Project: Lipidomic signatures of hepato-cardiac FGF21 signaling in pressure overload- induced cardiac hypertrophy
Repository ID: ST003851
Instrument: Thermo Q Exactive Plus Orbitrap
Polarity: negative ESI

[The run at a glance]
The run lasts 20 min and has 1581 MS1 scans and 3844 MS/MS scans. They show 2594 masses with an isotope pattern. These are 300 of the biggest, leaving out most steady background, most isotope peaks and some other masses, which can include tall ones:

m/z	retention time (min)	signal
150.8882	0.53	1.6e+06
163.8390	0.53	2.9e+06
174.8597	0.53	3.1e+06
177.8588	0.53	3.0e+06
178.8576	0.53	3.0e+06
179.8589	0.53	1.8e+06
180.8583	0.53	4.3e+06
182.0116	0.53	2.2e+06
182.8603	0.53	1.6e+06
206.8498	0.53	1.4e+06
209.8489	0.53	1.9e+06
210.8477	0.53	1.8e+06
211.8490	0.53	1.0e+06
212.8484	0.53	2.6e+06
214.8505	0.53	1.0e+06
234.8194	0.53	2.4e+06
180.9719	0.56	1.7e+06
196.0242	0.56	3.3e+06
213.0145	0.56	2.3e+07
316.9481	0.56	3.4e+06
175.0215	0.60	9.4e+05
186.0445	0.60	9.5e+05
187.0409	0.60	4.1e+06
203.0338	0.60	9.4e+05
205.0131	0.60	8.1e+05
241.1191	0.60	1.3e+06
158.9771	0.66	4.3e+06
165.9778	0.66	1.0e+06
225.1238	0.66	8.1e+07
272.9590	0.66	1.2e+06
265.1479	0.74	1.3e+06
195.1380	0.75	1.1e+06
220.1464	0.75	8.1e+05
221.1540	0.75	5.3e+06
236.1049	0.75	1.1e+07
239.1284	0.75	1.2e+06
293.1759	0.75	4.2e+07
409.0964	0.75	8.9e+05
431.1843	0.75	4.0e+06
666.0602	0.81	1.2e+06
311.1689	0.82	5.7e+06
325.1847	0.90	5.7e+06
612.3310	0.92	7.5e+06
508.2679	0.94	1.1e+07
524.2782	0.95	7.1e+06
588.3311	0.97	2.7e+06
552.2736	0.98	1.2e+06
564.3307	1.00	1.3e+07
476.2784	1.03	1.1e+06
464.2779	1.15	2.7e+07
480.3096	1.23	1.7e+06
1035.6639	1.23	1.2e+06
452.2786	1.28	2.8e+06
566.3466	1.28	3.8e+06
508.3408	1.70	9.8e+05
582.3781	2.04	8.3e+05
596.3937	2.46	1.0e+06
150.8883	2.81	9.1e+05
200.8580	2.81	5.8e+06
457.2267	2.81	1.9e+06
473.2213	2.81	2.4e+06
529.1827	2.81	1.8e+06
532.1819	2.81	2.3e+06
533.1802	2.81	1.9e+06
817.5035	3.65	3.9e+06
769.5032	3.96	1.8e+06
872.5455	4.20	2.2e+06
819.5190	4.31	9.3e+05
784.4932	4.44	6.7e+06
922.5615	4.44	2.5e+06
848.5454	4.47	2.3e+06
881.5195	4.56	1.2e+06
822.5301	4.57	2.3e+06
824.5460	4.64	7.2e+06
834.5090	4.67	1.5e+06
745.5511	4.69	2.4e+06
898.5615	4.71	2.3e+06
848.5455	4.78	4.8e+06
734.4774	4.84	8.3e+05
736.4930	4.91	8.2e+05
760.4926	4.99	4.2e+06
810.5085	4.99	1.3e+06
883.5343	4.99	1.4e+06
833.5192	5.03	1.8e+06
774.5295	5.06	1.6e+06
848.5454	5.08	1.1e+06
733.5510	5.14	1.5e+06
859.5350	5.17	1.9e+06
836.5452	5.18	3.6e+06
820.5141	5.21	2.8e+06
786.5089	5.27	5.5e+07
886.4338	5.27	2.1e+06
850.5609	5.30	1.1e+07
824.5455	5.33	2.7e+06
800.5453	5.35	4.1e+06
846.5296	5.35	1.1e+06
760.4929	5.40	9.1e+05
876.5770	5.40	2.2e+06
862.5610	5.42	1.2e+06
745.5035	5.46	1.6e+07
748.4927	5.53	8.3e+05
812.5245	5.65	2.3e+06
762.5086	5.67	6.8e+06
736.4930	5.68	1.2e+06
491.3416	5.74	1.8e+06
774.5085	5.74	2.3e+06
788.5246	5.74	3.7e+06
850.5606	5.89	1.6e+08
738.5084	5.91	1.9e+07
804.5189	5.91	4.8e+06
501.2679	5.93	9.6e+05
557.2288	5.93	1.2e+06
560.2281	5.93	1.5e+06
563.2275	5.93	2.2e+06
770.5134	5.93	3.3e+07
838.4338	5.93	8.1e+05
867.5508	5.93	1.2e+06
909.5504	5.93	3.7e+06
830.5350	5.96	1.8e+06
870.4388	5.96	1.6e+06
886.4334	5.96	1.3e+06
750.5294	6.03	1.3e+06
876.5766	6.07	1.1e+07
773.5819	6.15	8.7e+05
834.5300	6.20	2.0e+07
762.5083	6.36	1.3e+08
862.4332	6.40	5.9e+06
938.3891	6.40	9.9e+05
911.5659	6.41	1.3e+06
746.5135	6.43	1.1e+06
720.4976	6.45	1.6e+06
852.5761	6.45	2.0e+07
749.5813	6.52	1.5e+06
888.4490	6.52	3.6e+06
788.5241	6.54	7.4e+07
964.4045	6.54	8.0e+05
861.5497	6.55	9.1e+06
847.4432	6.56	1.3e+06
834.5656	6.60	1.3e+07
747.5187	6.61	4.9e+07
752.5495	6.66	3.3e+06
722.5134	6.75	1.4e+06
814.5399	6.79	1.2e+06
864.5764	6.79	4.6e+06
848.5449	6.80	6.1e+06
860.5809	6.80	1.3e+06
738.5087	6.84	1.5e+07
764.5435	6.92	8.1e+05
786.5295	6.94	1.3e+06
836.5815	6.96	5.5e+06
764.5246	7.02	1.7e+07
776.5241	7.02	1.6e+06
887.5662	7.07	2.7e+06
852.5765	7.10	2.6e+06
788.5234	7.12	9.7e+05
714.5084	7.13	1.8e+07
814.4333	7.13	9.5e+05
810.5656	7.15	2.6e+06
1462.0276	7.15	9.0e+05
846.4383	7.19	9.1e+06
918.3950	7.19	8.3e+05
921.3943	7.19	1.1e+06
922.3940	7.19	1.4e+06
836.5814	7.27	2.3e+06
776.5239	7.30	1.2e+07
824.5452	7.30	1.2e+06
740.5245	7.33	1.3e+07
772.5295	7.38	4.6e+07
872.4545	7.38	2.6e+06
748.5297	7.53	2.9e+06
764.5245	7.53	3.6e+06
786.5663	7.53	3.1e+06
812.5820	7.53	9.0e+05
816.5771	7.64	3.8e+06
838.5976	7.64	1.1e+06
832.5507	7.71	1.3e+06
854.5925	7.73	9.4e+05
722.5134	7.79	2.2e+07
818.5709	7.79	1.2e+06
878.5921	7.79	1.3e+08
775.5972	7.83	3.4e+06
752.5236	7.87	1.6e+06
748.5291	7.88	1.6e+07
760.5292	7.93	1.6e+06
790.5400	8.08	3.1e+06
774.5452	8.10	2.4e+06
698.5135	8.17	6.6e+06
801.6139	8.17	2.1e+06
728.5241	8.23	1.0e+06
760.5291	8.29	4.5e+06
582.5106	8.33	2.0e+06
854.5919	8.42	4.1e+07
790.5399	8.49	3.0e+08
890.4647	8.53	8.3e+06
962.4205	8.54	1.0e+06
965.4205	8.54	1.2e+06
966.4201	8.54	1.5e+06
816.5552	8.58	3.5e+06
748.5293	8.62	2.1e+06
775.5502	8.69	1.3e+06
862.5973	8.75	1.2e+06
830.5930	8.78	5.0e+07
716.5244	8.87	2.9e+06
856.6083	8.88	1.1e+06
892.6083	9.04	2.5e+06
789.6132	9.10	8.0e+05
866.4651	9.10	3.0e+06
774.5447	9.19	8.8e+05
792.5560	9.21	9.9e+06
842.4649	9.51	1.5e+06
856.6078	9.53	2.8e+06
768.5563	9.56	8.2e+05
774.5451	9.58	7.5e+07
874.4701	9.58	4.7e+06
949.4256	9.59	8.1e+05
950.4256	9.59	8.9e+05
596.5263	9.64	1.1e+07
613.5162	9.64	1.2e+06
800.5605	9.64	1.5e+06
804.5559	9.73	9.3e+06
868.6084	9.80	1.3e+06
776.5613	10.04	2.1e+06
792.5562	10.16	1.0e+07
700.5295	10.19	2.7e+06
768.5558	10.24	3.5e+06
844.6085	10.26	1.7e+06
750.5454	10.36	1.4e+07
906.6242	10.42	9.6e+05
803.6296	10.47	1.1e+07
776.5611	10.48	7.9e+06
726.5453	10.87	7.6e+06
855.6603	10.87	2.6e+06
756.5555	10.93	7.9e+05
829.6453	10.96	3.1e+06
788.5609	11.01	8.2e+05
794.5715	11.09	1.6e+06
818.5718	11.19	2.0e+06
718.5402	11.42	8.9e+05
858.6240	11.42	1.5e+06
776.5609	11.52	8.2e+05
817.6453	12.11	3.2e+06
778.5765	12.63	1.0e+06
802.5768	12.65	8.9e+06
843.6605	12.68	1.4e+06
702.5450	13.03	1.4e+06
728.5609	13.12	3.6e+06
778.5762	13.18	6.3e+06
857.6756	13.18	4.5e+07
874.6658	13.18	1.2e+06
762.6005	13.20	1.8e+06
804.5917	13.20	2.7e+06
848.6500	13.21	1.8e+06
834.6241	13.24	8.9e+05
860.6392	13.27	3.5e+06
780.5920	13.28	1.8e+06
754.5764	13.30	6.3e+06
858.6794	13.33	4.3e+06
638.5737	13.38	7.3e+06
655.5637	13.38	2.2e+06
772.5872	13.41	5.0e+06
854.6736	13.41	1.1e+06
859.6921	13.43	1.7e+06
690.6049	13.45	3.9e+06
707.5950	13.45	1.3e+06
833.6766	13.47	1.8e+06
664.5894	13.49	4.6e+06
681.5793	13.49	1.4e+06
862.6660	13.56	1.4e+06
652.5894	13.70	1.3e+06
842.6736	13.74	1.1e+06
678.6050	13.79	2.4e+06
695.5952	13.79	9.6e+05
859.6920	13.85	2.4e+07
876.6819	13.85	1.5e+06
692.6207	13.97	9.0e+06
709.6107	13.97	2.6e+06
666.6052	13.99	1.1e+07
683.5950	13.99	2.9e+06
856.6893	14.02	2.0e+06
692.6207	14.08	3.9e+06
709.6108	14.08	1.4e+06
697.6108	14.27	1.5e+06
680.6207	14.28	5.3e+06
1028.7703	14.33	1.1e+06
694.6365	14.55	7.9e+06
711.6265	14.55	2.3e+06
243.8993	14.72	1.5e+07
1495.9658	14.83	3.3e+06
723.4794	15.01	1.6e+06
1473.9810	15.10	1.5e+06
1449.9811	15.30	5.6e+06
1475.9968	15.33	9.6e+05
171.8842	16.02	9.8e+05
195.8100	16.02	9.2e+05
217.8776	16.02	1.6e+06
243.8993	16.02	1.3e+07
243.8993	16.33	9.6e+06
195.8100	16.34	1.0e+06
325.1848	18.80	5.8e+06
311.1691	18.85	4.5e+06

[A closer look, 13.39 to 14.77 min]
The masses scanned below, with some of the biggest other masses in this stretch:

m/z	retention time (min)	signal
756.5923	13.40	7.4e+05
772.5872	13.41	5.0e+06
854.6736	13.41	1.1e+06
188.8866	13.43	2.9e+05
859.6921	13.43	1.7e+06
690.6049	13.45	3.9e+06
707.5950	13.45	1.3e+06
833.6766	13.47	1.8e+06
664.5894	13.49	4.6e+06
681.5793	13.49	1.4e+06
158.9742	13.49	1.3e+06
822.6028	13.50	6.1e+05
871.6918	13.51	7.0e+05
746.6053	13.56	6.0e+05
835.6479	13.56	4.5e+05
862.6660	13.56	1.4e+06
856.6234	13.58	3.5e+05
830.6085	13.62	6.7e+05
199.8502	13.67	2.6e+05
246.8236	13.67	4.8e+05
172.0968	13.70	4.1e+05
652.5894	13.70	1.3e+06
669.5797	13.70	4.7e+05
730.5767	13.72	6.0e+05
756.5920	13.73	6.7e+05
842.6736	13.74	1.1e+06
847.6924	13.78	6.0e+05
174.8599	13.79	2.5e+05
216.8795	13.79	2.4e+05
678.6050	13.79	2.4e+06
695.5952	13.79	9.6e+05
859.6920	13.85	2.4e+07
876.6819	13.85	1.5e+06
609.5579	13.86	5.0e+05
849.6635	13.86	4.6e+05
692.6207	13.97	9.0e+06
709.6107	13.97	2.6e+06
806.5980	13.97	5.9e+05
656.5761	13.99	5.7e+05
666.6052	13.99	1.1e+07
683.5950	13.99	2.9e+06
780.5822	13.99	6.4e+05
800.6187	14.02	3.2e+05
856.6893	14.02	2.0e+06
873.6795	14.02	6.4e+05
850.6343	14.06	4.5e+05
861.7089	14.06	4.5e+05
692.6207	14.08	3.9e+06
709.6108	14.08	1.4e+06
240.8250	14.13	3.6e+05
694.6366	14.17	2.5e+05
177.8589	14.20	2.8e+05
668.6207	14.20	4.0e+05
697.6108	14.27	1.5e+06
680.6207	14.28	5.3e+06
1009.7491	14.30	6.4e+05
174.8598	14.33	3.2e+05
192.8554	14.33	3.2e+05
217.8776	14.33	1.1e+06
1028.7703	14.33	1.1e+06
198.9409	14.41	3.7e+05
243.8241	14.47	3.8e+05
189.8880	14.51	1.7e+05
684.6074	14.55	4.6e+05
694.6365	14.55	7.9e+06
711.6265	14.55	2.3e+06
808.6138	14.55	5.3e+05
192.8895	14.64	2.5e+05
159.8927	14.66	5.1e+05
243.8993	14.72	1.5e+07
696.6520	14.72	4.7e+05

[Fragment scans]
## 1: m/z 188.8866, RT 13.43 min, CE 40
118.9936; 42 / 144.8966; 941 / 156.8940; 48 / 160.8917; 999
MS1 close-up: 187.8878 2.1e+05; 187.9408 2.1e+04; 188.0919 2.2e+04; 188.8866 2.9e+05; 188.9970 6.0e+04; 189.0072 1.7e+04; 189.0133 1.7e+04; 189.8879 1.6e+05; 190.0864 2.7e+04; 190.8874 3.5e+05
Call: Likely inorganic or metal-containing ion.

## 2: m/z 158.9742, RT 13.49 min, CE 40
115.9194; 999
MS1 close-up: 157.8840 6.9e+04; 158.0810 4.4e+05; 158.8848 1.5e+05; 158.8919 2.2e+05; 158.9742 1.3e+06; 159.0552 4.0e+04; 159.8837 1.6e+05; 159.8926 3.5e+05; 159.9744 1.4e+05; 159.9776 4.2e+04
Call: Likely inorganic or metal-containing ion.

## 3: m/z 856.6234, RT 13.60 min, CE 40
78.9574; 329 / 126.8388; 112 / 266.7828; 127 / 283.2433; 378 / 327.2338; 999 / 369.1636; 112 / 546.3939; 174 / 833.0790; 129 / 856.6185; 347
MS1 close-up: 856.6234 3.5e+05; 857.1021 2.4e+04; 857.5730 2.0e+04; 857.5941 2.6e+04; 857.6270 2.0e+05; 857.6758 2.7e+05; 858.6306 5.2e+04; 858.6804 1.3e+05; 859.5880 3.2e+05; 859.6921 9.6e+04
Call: A weak lead: PE O-46:8, C51H88NO7P, [M-H]-.
Annotated peaks: 283.2433 C21H31-; 369.1636 C29H21-; 856.6185 C51H87NO7P- precursor

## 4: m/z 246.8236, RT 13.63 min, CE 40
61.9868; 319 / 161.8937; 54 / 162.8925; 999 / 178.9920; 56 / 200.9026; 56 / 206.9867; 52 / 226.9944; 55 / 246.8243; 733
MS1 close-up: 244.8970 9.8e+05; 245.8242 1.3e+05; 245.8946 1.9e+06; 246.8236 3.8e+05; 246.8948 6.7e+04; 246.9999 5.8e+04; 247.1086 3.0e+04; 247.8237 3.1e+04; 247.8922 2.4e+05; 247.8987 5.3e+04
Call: Likely inorganic or metal-containing ion.

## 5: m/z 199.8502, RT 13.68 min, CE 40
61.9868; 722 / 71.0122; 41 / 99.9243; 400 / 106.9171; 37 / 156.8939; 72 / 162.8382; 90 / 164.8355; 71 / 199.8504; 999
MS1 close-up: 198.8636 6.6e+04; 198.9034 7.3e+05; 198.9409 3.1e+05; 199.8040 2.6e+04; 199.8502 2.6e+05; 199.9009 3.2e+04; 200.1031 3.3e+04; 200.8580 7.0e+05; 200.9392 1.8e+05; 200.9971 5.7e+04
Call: Likely inorganic or metal-containing ion.

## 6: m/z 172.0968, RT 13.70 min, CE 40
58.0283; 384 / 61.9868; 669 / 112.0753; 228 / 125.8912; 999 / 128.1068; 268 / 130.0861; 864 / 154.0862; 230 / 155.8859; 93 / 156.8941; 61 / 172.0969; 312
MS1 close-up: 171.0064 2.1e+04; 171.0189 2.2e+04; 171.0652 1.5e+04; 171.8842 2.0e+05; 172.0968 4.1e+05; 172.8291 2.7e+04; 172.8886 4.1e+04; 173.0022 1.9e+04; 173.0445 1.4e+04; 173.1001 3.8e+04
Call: Ion formula probably C8H14NO3-. Much of the strong signal is not assigned to this ion.

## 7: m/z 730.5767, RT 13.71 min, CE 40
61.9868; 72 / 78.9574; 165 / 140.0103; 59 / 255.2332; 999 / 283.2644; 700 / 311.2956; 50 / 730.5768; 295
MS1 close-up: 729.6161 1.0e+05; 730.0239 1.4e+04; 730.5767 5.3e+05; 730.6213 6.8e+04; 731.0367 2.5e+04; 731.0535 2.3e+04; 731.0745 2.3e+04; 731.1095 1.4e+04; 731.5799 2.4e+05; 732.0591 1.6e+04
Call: Likely formula C41H82NO7P ([M-H]-, ion C41H81NO7P-). Likely class: Glycerophospholipids.
Annotated peaks: 255.2332 C16H31O2-; 283.2644 C18H35O2-; 311.2956 C20H39O2-; 730.5768 C41H81NO7P- precursor

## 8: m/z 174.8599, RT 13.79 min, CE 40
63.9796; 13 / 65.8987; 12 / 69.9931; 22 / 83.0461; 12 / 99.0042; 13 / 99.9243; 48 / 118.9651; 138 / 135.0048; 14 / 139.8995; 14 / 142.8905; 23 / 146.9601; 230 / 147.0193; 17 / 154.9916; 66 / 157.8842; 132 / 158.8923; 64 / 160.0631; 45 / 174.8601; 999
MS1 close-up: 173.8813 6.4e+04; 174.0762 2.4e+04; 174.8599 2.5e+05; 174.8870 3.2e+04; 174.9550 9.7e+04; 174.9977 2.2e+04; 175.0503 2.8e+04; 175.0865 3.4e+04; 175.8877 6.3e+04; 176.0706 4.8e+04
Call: Likely inorganic or metal-containing ion.

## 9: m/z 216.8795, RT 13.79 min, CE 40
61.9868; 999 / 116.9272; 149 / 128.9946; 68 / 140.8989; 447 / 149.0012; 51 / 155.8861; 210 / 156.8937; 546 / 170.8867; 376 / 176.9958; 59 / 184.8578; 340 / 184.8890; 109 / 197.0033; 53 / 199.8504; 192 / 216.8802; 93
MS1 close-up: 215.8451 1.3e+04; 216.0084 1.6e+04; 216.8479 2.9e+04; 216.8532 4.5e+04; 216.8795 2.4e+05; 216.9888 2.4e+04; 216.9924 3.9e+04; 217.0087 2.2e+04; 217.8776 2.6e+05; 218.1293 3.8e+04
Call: Likely inorganic or metal-containing ion.

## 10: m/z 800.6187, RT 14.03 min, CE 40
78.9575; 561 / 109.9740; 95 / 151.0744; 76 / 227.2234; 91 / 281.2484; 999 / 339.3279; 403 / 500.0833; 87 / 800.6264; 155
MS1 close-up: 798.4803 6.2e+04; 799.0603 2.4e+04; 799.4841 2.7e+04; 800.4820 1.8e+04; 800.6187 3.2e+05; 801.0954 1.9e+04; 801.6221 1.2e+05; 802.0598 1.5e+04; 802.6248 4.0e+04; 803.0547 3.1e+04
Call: Likely formula C45H88NO8P ([M-H]-, ion C45H87NO8P-). Likely class: Glycerophospholipids. This scan alone may not settle the call.
Annotated peaks: 281.2484 C18H33O2-

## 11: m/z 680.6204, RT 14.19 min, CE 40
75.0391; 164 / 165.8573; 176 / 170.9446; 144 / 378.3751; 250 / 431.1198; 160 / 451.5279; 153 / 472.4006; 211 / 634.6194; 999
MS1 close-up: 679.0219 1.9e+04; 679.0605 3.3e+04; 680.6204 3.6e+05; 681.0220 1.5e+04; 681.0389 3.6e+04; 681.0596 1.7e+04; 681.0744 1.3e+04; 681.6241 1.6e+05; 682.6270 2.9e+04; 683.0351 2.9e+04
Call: The ion is C42H82NO5-.

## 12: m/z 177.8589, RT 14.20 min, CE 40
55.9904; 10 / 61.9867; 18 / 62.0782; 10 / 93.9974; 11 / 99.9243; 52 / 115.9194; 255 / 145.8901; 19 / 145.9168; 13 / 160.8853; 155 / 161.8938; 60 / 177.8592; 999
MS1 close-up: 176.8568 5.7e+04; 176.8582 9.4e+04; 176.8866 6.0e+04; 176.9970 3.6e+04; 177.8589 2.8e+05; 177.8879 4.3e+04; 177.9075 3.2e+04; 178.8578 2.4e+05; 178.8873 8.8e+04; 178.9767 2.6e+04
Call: Likely inorganic or metal-containing ion.

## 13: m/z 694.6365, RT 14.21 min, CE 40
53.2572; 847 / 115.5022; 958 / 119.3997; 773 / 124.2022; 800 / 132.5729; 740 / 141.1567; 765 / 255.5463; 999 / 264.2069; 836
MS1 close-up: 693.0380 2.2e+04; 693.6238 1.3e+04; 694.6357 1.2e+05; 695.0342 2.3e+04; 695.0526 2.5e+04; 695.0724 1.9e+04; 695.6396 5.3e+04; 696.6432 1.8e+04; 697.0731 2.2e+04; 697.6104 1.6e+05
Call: Ion formula probably C43H84NO5-. This scan alone may not settle the call. Much of the strong signal is not assigned to this ion.

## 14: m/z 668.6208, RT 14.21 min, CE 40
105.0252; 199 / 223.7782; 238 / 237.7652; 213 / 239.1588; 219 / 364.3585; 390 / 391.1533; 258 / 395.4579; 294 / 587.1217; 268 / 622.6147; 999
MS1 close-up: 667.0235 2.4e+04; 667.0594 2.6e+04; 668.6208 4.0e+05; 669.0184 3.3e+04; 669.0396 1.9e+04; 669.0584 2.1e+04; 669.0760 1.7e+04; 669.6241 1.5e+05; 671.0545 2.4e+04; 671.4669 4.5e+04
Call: The ion is C41H82NO5-.

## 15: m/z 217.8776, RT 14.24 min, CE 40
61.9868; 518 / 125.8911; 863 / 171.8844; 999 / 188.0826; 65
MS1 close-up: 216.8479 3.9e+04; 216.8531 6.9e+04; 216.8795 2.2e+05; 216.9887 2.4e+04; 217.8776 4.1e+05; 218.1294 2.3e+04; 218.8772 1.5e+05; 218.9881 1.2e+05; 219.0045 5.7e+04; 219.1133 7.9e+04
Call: Likely inorganic or metal-containing ion.

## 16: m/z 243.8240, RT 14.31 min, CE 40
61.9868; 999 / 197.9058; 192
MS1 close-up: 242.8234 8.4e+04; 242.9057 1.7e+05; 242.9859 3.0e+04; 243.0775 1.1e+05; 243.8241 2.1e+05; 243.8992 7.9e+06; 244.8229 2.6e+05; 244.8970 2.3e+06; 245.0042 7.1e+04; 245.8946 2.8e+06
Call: Likely inorganic or metal-containing ion. The spectrum may be mixed.

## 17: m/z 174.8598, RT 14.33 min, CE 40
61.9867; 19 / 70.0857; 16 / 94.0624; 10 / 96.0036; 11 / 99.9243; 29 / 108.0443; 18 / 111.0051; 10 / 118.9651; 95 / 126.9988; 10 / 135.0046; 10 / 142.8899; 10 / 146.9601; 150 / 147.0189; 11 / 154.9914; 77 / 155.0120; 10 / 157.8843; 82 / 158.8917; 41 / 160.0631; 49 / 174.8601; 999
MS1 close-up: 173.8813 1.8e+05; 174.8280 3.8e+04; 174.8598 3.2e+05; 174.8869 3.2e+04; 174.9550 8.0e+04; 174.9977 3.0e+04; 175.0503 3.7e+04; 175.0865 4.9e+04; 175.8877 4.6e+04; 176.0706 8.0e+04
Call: Likely inorganic or metal-containing ion.

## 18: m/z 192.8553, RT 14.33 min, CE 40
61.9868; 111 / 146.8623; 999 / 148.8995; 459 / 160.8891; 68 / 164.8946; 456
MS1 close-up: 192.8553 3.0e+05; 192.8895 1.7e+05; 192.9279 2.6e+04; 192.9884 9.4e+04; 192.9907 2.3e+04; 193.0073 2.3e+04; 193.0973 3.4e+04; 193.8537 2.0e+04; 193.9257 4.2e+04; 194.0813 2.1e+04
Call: Likely inorganic or metal-containing ion. The spectrum may be mixed.

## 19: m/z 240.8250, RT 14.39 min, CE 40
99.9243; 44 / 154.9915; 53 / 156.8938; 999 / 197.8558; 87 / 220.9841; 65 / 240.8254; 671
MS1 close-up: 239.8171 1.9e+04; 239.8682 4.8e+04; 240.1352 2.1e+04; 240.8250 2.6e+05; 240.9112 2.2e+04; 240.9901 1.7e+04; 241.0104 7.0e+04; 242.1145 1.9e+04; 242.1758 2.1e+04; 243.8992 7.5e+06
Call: Likely inorganic or metal-containing ion.

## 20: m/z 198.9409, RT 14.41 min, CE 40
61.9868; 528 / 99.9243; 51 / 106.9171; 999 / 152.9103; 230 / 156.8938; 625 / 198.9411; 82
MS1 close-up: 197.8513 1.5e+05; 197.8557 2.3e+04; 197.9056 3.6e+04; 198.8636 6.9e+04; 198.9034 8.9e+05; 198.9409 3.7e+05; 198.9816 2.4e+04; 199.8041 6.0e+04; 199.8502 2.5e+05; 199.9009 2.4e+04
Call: Likely inorganic or metal-containing ion. The spectrum may be mixed.

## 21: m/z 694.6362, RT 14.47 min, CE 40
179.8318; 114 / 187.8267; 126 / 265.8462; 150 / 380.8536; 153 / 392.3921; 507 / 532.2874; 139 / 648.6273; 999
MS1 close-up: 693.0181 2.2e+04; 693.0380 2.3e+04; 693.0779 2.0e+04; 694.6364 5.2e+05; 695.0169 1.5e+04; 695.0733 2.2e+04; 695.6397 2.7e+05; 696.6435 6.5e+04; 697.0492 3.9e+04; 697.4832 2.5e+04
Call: The ion is C43H84NO5-.

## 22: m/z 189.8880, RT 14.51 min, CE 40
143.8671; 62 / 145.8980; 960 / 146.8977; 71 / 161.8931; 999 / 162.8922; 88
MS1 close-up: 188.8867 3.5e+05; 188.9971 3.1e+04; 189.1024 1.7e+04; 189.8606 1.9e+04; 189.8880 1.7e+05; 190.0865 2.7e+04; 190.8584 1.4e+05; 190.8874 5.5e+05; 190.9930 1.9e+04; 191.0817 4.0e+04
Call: Likely inorganic or metal-containing ion.

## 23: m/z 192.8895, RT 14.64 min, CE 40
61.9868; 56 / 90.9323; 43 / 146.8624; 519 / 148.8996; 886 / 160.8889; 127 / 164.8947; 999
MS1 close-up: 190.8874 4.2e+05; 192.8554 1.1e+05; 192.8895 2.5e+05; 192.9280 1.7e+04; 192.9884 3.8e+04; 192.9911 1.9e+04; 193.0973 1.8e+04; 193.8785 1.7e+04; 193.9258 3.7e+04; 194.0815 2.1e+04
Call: Likely inorganic or metal-containing ion. The spectrum may be mixed.

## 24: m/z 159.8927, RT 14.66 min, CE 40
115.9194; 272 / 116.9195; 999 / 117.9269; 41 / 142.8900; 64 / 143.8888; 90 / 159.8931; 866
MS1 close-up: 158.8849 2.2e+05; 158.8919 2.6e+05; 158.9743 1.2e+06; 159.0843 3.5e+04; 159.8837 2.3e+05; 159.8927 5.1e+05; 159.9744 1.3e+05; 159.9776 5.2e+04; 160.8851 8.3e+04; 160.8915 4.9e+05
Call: Likely inorganic or metal-containing ion.

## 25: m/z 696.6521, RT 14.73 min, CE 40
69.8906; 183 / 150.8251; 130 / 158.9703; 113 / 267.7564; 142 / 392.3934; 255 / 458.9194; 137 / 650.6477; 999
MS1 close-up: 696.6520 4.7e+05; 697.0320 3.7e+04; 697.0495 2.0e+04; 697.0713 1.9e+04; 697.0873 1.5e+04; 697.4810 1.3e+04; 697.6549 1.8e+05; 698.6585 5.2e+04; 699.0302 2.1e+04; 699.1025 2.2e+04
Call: The ion is C43H86NO5-.

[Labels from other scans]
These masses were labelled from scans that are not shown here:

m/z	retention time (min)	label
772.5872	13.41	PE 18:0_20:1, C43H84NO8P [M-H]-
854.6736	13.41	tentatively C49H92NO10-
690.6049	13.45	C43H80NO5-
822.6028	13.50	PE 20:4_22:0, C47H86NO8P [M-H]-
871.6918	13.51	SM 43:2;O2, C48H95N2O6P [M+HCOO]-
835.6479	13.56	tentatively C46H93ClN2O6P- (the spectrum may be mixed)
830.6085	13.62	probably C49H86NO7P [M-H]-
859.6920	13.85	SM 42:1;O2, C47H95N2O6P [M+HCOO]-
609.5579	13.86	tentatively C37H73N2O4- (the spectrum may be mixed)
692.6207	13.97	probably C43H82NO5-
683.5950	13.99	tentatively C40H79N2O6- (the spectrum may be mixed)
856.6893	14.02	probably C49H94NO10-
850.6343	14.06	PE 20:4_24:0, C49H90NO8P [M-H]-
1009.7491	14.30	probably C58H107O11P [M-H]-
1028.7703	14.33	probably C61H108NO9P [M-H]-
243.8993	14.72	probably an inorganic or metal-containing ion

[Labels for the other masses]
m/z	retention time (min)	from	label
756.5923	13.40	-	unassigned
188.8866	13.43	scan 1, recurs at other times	probably an inorganic or metal-containing ion (perhaps background, or a peak's tail)
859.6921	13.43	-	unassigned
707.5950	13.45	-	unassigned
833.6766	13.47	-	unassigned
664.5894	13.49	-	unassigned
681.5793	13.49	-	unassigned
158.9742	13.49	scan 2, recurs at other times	probably an inorganic or metal-containing ion (perhaps background, or a peak's tail)
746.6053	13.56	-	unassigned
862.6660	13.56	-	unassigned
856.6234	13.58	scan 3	tentatively PE O-46:8, C51H88NO7P [M-H]-
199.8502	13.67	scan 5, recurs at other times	probably an inorganic or metal-containing ion (perhaps background, or a peak's tail)
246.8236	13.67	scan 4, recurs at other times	probably an inorganic or metal-containing ion (perhaps background, or a peak's tail)
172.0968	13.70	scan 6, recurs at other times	tentatively C8H14NO3- (the spectrum may be mixed) (perhaps background, or a peak's tail)
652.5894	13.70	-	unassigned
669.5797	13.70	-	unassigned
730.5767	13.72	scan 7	probably C41H82NO7P [M-H]-
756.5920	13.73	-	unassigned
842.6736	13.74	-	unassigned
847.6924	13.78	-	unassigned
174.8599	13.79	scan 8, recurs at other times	probably an inorganic or metal-containing ion (perhaps background, or a peak's tail)
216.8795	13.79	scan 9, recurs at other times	probably an inorganic or metal-containing ion (perhaps background, or a peak's tail)
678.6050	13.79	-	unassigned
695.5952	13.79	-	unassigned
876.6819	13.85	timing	probably [M+NO3]- of the molecule that gives 859.6920 (SM 42:1;O2)
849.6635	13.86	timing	probably [M+Cl]- of the molecule that gives 859.6920 (SM 42:1;O2)
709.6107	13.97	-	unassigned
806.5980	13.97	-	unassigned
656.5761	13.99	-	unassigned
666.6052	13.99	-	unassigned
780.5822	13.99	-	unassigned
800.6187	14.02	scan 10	probably C45H88NO8P [M-H]-
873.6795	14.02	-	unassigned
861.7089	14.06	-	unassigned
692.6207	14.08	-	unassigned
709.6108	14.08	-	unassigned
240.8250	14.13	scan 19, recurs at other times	probably an inorganic or metal-containing ion (perhaps background, or a peak's tail)
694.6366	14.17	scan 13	tentatively C43H84NO5- (the spectrum may be mixed)
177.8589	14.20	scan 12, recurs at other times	probably an inorganic or metal-containing ion (perhaps background, or a peak's tail)
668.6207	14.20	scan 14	probably C41H82NO5-
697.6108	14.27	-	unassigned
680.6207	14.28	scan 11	probably C42H82NO5-
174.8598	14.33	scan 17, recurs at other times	probably an inorganic or metal-containing ion (perhaps background, or a peak's tail)
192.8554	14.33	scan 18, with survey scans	probably an isotope peak of 190.8583
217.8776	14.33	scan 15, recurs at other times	probably an inorganic or metal-containing ion (perhaps background, or a peak's tail)
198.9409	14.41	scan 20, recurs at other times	probably an inorganic or metal-containing ion (perhaps background, or a peak's tail)
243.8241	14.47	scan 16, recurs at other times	probably an inorganic or metal-containing ion (perhaps background, or a peak's tail)
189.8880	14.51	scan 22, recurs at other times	probably an inorganic or metal-containing ion (perhaps background, or a peak's tail)
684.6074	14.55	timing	probably [M+Cl]- of the molecule that gives 694.6365 (C42H83NO3)
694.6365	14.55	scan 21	probably C43H84NO5-, which with 684.6074 and 711.6265 fits [M+HCOO]- of C42H83NO3
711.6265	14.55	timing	probably [M+NO3]- of the molecule that gives 694.6365 (C42H83NO3)
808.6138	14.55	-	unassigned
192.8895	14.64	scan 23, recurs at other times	probably an inorganic or metal-containing ion (perhaps background, or a peak's tail)
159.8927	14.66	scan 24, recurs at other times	probably an inorganic or metal-containing ion (perhaps background, or a peak's tail)
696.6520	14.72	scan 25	probably C43H86NO5-

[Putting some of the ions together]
- At 13.85 min, 3 masses probably come from one molecule, SM 42:1;O2 (C47H95N2O6P): 859.6920 [M+HCOO]-, 849.6635 [M+Cl]- and 876.6819 [M+NO3]-.
- At 14.55 min, 3 masses probably come from one molecule, C42H83NO3: 694.6365 [M+HCOO]-, 684.6074 [M+Cl]- and 711.6265 [M+NO3]-.